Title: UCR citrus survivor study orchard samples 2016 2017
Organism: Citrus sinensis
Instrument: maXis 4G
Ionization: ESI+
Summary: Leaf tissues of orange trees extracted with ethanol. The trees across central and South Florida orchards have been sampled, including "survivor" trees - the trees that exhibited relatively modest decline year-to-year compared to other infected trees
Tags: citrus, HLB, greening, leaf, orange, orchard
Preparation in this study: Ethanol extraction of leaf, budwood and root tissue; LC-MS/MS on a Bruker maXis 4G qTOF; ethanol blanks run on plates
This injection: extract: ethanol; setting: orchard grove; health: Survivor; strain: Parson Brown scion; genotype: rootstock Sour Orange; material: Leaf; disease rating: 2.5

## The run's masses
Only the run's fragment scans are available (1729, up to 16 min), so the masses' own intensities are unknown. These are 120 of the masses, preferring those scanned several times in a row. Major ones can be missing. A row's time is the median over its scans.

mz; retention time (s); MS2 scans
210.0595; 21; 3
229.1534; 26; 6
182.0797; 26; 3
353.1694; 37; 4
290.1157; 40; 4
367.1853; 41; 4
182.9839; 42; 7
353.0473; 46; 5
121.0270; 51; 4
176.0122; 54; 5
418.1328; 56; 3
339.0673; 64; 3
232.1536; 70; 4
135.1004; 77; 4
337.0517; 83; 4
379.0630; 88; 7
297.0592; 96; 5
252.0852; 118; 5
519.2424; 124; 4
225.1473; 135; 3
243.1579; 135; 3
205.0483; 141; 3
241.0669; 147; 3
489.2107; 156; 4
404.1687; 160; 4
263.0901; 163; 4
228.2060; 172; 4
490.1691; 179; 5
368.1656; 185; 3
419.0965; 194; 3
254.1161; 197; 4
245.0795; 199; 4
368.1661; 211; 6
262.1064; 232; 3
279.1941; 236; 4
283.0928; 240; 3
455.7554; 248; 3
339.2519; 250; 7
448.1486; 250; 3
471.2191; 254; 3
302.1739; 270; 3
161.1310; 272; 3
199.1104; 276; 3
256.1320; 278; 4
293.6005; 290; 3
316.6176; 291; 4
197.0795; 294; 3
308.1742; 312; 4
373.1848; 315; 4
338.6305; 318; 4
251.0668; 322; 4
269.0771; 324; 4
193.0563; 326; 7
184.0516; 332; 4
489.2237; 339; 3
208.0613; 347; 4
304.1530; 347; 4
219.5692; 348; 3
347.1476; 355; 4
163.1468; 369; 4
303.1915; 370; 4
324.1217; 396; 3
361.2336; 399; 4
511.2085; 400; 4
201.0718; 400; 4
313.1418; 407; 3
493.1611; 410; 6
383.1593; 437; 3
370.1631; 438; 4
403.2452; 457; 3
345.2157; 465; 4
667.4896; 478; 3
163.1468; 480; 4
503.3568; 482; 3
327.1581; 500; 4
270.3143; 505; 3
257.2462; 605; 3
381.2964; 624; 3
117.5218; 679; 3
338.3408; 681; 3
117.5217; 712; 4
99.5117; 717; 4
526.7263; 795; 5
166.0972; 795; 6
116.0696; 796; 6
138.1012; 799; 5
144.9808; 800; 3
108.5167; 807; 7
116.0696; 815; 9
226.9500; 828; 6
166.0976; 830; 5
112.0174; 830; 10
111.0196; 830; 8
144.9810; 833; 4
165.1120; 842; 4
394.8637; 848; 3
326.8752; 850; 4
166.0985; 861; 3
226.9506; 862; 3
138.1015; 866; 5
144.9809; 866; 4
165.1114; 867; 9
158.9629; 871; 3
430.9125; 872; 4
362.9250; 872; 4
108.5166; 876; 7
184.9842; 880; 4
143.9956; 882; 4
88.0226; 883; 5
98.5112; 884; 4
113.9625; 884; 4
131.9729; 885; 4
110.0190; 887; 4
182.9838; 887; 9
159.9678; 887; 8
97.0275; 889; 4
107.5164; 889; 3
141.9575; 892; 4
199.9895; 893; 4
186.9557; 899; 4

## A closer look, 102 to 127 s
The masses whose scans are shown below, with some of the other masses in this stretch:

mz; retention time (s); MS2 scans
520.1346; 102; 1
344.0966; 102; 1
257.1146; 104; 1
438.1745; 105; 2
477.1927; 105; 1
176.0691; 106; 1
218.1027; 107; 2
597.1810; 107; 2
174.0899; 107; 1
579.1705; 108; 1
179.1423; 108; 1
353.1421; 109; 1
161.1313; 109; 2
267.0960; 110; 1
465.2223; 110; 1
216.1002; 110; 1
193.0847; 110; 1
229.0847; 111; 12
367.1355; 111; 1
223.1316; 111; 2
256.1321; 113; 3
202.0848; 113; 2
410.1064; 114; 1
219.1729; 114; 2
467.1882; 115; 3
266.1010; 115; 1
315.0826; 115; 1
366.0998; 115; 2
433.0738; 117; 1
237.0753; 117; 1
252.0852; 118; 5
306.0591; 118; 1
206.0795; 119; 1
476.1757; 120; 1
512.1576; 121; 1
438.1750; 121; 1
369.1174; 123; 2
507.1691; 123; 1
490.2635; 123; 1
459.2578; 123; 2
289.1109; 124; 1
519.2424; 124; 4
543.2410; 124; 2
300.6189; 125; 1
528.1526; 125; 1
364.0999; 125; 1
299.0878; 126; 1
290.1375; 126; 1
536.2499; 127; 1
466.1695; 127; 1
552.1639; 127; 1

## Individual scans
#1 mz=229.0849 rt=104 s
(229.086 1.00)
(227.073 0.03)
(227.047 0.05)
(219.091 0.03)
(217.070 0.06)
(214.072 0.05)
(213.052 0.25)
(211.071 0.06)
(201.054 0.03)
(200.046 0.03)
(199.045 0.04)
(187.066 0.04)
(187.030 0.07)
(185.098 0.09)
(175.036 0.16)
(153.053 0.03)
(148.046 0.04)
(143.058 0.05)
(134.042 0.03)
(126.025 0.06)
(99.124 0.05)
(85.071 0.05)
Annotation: Best ion formula, uncertain: C14H13O3+.

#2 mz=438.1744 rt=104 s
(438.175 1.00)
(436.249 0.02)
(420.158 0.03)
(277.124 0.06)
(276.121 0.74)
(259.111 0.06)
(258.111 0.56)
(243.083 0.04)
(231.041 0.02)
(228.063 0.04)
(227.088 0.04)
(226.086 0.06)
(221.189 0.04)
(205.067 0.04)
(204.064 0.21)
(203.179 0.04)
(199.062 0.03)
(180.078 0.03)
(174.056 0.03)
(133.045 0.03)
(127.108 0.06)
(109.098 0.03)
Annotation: Ion C21H28NO9+, likely [M+H]+ of C21H27NO9; structure open. Class: Quinolines and derivatives.
Peak assignments:
  203.179: C15H23+
  204.064: C11H10NO3+
  221.189: C15H25O+
  226.086: C14H12NO2+
  227.088: C11H15O5+
  228.063: C13H10NO3+
  243.083: C11H15O6+
  258.111: C15H16NO3+
  259.111: C19H15O+
  276.121: C15H18NO4+
  420.158: C21H26NO8+ (H2O lost)
  438.175: C21H28NO9+ precursor

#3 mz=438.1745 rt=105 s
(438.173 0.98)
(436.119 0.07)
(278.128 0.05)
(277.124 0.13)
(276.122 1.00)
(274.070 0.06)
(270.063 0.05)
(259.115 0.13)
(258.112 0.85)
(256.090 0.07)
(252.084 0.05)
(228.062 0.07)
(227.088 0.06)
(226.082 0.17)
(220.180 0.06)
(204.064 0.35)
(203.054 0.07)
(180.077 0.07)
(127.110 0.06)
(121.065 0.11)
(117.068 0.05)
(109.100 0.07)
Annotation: Ion C21H28NO9+, likely [M+H]+ of C21H27NO9; structure open. Class: Quinolines and derivatives.
Peak assignments:
  109.100: C8H13+
  117.068: C9H9+
  121.065: C8H9O+
  127.110: C8H15O+
  203.054: C8H11O6+
  204.064: C11H10NO3+
  226.082: C14H12NO2+
  228.062: C13H10NO3+
  252.084: C12H14NO5+
  258.112: C15H16NO3+
  274.070: C14H12NO5+
  276.122: C15H18NO4+
  438.173: C21H28NO9+ precursor

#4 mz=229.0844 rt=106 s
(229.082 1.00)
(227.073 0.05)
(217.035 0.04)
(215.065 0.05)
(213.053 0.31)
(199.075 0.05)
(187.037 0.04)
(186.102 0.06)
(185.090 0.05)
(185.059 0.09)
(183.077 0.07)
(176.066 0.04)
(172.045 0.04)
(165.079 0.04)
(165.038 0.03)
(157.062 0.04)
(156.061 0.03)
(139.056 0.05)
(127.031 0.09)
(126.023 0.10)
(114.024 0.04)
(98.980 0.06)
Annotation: Best ion formula, uncertain: C14H13O3+. A better scan would help confirm this.

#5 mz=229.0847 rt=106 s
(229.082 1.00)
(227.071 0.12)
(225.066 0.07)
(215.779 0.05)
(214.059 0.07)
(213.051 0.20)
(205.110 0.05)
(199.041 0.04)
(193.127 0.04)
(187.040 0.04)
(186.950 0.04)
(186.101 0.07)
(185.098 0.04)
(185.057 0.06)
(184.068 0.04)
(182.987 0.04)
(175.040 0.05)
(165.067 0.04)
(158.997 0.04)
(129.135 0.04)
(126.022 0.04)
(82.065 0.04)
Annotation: Best ion formula, uncertain: C14H13O3+.

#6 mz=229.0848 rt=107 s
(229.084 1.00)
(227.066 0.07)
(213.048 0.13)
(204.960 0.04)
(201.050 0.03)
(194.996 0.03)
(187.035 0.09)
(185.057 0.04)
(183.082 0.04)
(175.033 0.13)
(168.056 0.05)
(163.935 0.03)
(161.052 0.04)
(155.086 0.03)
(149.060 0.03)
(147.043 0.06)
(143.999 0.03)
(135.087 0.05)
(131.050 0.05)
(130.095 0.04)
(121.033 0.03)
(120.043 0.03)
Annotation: Best ion formula, uncertain: C14H13O3+.

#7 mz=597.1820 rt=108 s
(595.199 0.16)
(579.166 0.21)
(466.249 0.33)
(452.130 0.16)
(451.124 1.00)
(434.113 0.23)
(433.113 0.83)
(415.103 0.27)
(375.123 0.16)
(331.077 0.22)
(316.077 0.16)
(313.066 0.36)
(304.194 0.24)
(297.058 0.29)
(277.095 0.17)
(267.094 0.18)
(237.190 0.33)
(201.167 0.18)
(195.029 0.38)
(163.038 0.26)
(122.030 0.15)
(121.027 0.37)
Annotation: The ion is C27H33O15+.
Peak assignments:
  121.027: C7H5O2+
  163.038: C9H7O3+
  297.058: C13H13O8+
  313.066: C17H13O6+
  331.077: C17H15O7+
  375.123: C16H23O10+
  415.103: C14H23O14+
  433.113: C14H25O15+
  579.166: C27H31O14+ (H2O lost)

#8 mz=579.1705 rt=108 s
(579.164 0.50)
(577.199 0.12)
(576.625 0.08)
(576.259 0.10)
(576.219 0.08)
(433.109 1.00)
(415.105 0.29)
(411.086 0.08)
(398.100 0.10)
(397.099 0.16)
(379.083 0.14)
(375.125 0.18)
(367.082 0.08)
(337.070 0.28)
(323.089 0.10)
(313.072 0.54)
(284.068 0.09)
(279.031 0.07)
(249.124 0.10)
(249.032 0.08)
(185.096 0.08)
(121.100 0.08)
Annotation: Likely Vitexin-2''-O-rhamnoside, CC1OC(OC2C(c3c(O)cc(O)c4c(=O)cc(-c5ccc(O)cc5)oc34)OC(CO)C(O)C2O)C(O)C(O)C1O or a close isomer (C27H30O14, [M+H]+).
Peak assignments:
  121.100: C9H13+
  249.124: C18H17O+
  279.031: C9H11O10+
  313.072: C10H17O11+
  323.089: C19H15O5+
  337.070: C19H13O6+
  367.082: C13H19O12+
  375.125: C16H23O10+
  379.083: C14H19O12+
  411.086: C18H19O11+
  415.105: C14H23O14+
  433.109: C21H21O10+
  579.164: C27H31O14+ precursor
Structure candidates for C27H30O14 [M+H]+, most likely first:
  Vitexin-2''-O-rhamnoside, CC1OC(OC2C(c3c(O)cc(O)c4c(=O)cc(-c5ccc(O)cc5)oc34)OC(CO)C(O)C2O)C(O)C(O)C1O 44%
  none of these 56%

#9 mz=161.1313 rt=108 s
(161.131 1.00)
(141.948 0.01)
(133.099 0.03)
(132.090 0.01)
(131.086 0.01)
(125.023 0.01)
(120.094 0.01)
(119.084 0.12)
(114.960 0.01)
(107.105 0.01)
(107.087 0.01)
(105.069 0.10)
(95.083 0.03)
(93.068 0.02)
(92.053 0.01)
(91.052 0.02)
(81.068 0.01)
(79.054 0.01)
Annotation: The ion is C12H17+.
Peak assignments:
  79.054: C6H7+ (C6H10 lost)
  81.068: C6H9+ (C6H8 lost)
  91.052: C7H7+ (C5H10 lost)
  93.068: C7H9+ (C5H8 lost)
  95.083: C7H11+ (C5H6 lost)
  105.069: C8H9+ (C4H8 lost)
  119.084: C9H11+ (C3H6 lost)
  133.099: C10H13+ (C2H4 lost)
  161.131: C12H17+ precursor

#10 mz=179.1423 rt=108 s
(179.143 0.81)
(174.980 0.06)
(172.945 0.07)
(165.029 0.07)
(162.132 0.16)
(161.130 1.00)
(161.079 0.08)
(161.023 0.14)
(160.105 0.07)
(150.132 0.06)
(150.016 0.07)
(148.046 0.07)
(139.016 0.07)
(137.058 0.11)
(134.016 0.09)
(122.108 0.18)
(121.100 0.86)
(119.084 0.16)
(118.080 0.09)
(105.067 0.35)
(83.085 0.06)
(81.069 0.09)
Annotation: Precursor loses H2O to 161.130. Small ions: 121.100 C9H13+, 83.085 C6H11+.

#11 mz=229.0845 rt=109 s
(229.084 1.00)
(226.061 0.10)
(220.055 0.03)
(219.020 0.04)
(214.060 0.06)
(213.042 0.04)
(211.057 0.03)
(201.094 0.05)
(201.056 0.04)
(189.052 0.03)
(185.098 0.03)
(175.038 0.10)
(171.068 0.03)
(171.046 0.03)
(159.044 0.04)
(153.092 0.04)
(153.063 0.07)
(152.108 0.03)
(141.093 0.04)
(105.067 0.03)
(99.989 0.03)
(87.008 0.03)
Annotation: Best ion formula, uncertain: C14H13O3+.

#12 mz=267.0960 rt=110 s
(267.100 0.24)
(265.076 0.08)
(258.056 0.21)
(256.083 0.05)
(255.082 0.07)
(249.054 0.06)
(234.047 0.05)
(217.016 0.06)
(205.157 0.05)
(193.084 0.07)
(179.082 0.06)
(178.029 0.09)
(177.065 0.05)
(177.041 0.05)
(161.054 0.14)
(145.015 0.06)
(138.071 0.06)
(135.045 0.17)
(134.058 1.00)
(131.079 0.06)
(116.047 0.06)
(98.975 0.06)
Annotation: Best ion formula, uncertain: C12H15N2O5+. A better scan would help confirm this.
Peak assignments:
  116.047: C8H6N+
  131.079: C5H11N2O2+
  134.058: C8H8NO+
  161.054: C5H9N2O4+
  177.065: C9H9N2O2+ (C3H6O3 lost)
  193.084: C11H13O3+ (CH2N2O2 lost)
Structure candidates for C12H14N2O5 [M+H]+, most likely first:
  CNc1ccccc1C(=O)NC(CC(=O)O)C(=O)O (in silico) 12%
  none of these 88%

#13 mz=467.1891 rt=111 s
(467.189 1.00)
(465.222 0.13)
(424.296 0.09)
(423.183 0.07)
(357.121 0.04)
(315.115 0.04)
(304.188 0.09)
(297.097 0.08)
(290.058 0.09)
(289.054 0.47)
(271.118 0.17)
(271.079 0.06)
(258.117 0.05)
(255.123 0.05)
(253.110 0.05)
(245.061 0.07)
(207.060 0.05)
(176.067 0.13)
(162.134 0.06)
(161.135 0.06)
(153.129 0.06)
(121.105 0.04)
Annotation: Best ion formula, uncertain: C21H32NaO10+. A better scan would help confirm this.

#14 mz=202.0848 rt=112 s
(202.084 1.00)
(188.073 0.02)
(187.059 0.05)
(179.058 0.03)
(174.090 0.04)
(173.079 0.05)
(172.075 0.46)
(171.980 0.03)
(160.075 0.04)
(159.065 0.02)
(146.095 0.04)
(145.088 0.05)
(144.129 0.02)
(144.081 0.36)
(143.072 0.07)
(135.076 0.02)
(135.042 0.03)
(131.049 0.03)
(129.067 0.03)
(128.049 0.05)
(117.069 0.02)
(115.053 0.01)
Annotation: The ion is C12H12NO2+.
Peak assignments:
  128.049: C9H6N+ (C3H6O2 lost)
  129.067: C10H9+ (C2H3NO2 lost)
  131.049: C9H7O+ (C3H5NO lost)
  135.042: C8H7O2+ (C4H5N lost)
  144.081: C10H10N+ (C2H2O2 lost)
  146.095: C10H12N+ (C2O2 lost)
  160.075: C10H10NO+ (C2H2O lost)
  172.075: C11H10NO+ (CH2O lost)
  174.090: C11H12NO+ (CO lost)
  202.084: C12H12NO2+ precursor

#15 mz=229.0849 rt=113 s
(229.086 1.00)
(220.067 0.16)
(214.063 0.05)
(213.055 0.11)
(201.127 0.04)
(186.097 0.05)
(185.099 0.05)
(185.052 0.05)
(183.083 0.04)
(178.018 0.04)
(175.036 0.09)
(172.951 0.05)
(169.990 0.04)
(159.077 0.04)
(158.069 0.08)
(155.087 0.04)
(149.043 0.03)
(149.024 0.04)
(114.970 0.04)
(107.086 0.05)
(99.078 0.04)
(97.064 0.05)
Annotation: Small ions: 107.086 C8H11+.

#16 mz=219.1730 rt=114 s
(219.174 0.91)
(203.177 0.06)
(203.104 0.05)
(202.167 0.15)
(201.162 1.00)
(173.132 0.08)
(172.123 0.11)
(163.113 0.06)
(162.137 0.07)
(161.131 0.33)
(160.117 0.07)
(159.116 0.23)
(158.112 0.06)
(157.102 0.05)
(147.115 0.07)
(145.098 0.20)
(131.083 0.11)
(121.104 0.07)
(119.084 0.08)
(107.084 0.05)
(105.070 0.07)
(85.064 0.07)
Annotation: The ion is C15H23O+.
Peak assignments:
  85.064: C5H9O+
  105.070: C8H9+
  107.084: C8H11+
  119.084: C9H11+
  131.083: C10H11+ (C5H12O lost)
  147.115: C11H15+ (C4H8O lost)
  159.116: C12H15+ (C3H8O lost)
  161.131: C12H17+ (C3H6O lost)
  173.132: C13H17+ (C2H6O lost)
  201.162: C15H21+ (H2O lost)
  219.174: C15H23O+ precursor

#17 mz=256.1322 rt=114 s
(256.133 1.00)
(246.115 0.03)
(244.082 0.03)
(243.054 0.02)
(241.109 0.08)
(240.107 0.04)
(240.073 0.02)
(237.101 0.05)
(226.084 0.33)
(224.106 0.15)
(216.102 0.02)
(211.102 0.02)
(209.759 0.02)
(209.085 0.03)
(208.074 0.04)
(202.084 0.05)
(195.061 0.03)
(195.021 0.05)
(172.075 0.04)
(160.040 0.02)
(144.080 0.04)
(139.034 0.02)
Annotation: Best ion formula, uncertain: C16H18NO2+.
Peak assignments:
  144.080: C10H10N+
  172.075: C11H10NO+ (C5H8O lost)
  202.084: C12H12NO2+ (C4H6 lost)
  208.074: C14H10NO+
  216.102: C13H14NO2+ (C3H4 lost)
  224.106: C15H14NO+ (CH4O lost)
  226.084: C14H12NO2+ (C2H6 lost)
  256.133: C16H18NO2+ precursor

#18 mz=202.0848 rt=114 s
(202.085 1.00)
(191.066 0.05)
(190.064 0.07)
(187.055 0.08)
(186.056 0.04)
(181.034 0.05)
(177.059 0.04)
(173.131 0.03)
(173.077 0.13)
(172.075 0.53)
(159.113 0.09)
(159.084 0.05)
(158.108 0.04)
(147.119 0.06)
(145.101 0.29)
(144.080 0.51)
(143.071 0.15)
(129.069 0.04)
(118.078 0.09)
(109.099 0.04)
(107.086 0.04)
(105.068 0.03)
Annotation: The ion is C12H12NO2+. A better scan would help confirm this.
Peak assignments:
  105.068: C8H9+ (C4H3NO2 lost)
  129.069: C10H9+ (C2H3NO2 lost)
  144.080: C10H10N+ (C2H2O2 lost)
  172.075: C11H10NO+ (CH2O lost)
  202.085: C12H12NO2+ precursor

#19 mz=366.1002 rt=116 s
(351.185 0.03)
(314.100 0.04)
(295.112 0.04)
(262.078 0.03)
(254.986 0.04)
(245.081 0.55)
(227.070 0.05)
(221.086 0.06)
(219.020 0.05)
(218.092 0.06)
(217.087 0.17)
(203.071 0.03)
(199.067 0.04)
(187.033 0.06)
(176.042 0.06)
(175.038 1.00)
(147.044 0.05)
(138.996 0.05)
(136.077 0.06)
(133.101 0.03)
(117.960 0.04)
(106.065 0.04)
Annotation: Best ion formula, uncertain: C17H20NO6S+.
Peak assignments:
  136.077: C5H14NOS+
  147.044: C9H7O2+
  175.038: C10H7O3+
  245.081: C11H17O4S+

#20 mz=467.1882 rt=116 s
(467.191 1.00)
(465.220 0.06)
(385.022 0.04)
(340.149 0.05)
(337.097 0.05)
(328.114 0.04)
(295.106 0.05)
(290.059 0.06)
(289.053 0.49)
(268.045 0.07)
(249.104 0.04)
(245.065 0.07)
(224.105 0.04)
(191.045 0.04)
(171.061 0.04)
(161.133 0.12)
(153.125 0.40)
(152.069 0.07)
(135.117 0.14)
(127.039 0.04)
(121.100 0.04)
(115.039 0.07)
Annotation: Small ions: 135.117 C10H15+, 121.100 C9H13+.

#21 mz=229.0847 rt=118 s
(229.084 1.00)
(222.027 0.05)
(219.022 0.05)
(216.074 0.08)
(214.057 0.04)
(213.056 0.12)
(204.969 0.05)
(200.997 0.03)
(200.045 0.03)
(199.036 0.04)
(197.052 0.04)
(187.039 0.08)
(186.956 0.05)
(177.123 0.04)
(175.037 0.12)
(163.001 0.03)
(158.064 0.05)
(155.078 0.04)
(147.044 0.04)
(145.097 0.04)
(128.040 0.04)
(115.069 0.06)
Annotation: The ion is C14H13O3+. A better scan would help confirm this.

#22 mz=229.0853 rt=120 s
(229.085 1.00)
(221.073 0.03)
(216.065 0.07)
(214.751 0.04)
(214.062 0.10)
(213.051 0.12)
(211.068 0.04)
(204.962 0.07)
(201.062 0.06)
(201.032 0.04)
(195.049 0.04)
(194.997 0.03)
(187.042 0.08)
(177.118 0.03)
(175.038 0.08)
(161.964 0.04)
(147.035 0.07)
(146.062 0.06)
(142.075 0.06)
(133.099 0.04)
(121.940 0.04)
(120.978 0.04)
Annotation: Best ion formula, uncertain: C14H13O3+.

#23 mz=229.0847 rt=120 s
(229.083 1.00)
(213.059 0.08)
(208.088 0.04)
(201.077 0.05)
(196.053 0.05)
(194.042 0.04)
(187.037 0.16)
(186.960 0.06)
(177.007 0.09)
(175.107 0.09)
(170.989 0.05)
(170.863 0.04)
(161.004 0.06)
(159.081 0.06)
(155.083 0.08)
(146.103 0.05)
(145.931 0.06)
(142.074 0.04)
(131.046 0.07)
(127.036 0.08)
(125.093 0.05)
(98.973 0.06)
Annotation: Best ion formula, uncertain: C14H13O3+.

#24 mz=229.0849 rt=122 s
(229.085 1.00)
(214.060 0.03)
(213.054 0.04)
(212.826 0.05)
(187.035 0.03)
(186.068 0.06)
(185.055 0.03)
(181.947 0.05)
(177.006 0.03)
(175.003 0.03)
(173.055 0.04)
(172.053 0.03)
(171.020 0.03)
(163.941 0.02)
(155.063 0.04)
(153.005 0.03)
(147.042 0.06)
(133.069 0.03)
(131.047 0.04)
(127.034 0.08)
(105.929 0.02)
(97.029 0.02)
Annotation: The ion is C14H13O3+. A better scan would help confirm this.

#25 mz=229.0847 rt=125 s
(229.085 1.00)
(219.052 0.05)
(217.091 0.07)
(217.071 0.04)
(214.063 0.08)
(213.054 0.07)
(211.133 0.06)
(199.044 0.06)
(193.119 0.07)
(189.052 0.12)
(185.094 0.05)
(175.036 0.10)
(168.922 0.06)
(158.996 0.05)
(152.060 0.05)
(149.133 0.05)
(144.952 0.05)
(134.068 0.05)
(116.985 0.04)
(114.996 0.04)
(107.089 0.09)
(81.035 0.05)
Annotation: Best ion formula, uncertain: C14H13O3+.

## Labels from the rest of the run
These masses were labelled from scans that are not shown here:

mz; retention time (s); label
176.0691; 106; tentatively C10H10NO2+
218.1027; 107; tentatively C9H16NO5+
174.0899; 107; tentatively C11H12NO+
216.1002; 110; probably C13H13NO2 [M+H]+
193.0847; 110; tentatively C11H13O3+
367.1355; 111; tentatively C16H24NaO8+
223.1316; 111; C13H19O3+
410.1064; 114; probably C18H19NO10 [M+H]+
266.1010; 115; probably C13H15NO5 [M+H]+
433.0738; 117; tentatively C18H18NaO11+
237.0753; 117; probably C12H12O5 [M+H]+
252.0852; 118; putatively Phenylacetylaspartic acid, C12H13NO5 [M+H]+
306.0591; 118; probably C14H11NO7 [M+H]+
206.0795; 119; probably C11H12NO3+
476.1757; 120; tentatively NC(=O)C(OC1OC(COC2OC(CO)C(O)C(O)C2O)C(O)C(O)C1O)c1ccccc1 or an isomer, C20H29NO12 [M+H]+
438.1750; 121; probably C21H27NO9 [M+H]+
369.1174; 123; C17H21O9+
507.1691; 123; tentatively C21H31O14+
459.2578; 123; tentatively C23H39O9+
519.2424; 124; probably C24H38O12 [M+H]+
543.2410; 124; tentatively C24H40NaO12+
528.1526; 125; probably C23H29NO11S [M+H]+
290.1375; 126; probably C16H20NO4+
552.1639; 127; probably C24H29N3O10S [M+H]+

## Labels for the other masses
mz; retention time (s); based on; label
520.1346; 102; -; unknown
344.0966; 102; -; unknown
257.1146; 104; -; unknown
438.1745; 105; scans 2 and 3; probably C21H27NO9 [M+H]+
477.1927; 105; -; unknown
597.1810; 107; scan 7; C27H33O15+
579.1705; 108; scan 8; likely Vitexin-2''-O-rhamnoside or an isomer, C27H30O14 [M+H]+
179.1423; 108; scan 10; unknown
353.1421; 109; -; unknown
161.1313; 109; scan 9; C12H17+
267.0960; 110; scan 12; tentatively C12H15N2O5+
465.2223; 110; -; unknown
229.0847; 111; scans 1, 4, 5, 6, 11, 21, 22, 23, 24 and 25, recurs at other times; tentatively C14H13O3+ (perhaps background, or a peak's tail)
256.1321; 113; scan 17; tentatively C16H18NO2+
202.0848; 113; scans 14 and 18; C12H12NO2+
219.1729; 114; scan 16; C15H23O+
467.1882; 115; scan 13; tentatively C21H32NaO10+
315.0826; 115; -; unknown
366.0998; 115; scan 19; tentatively C17H20NO6S+
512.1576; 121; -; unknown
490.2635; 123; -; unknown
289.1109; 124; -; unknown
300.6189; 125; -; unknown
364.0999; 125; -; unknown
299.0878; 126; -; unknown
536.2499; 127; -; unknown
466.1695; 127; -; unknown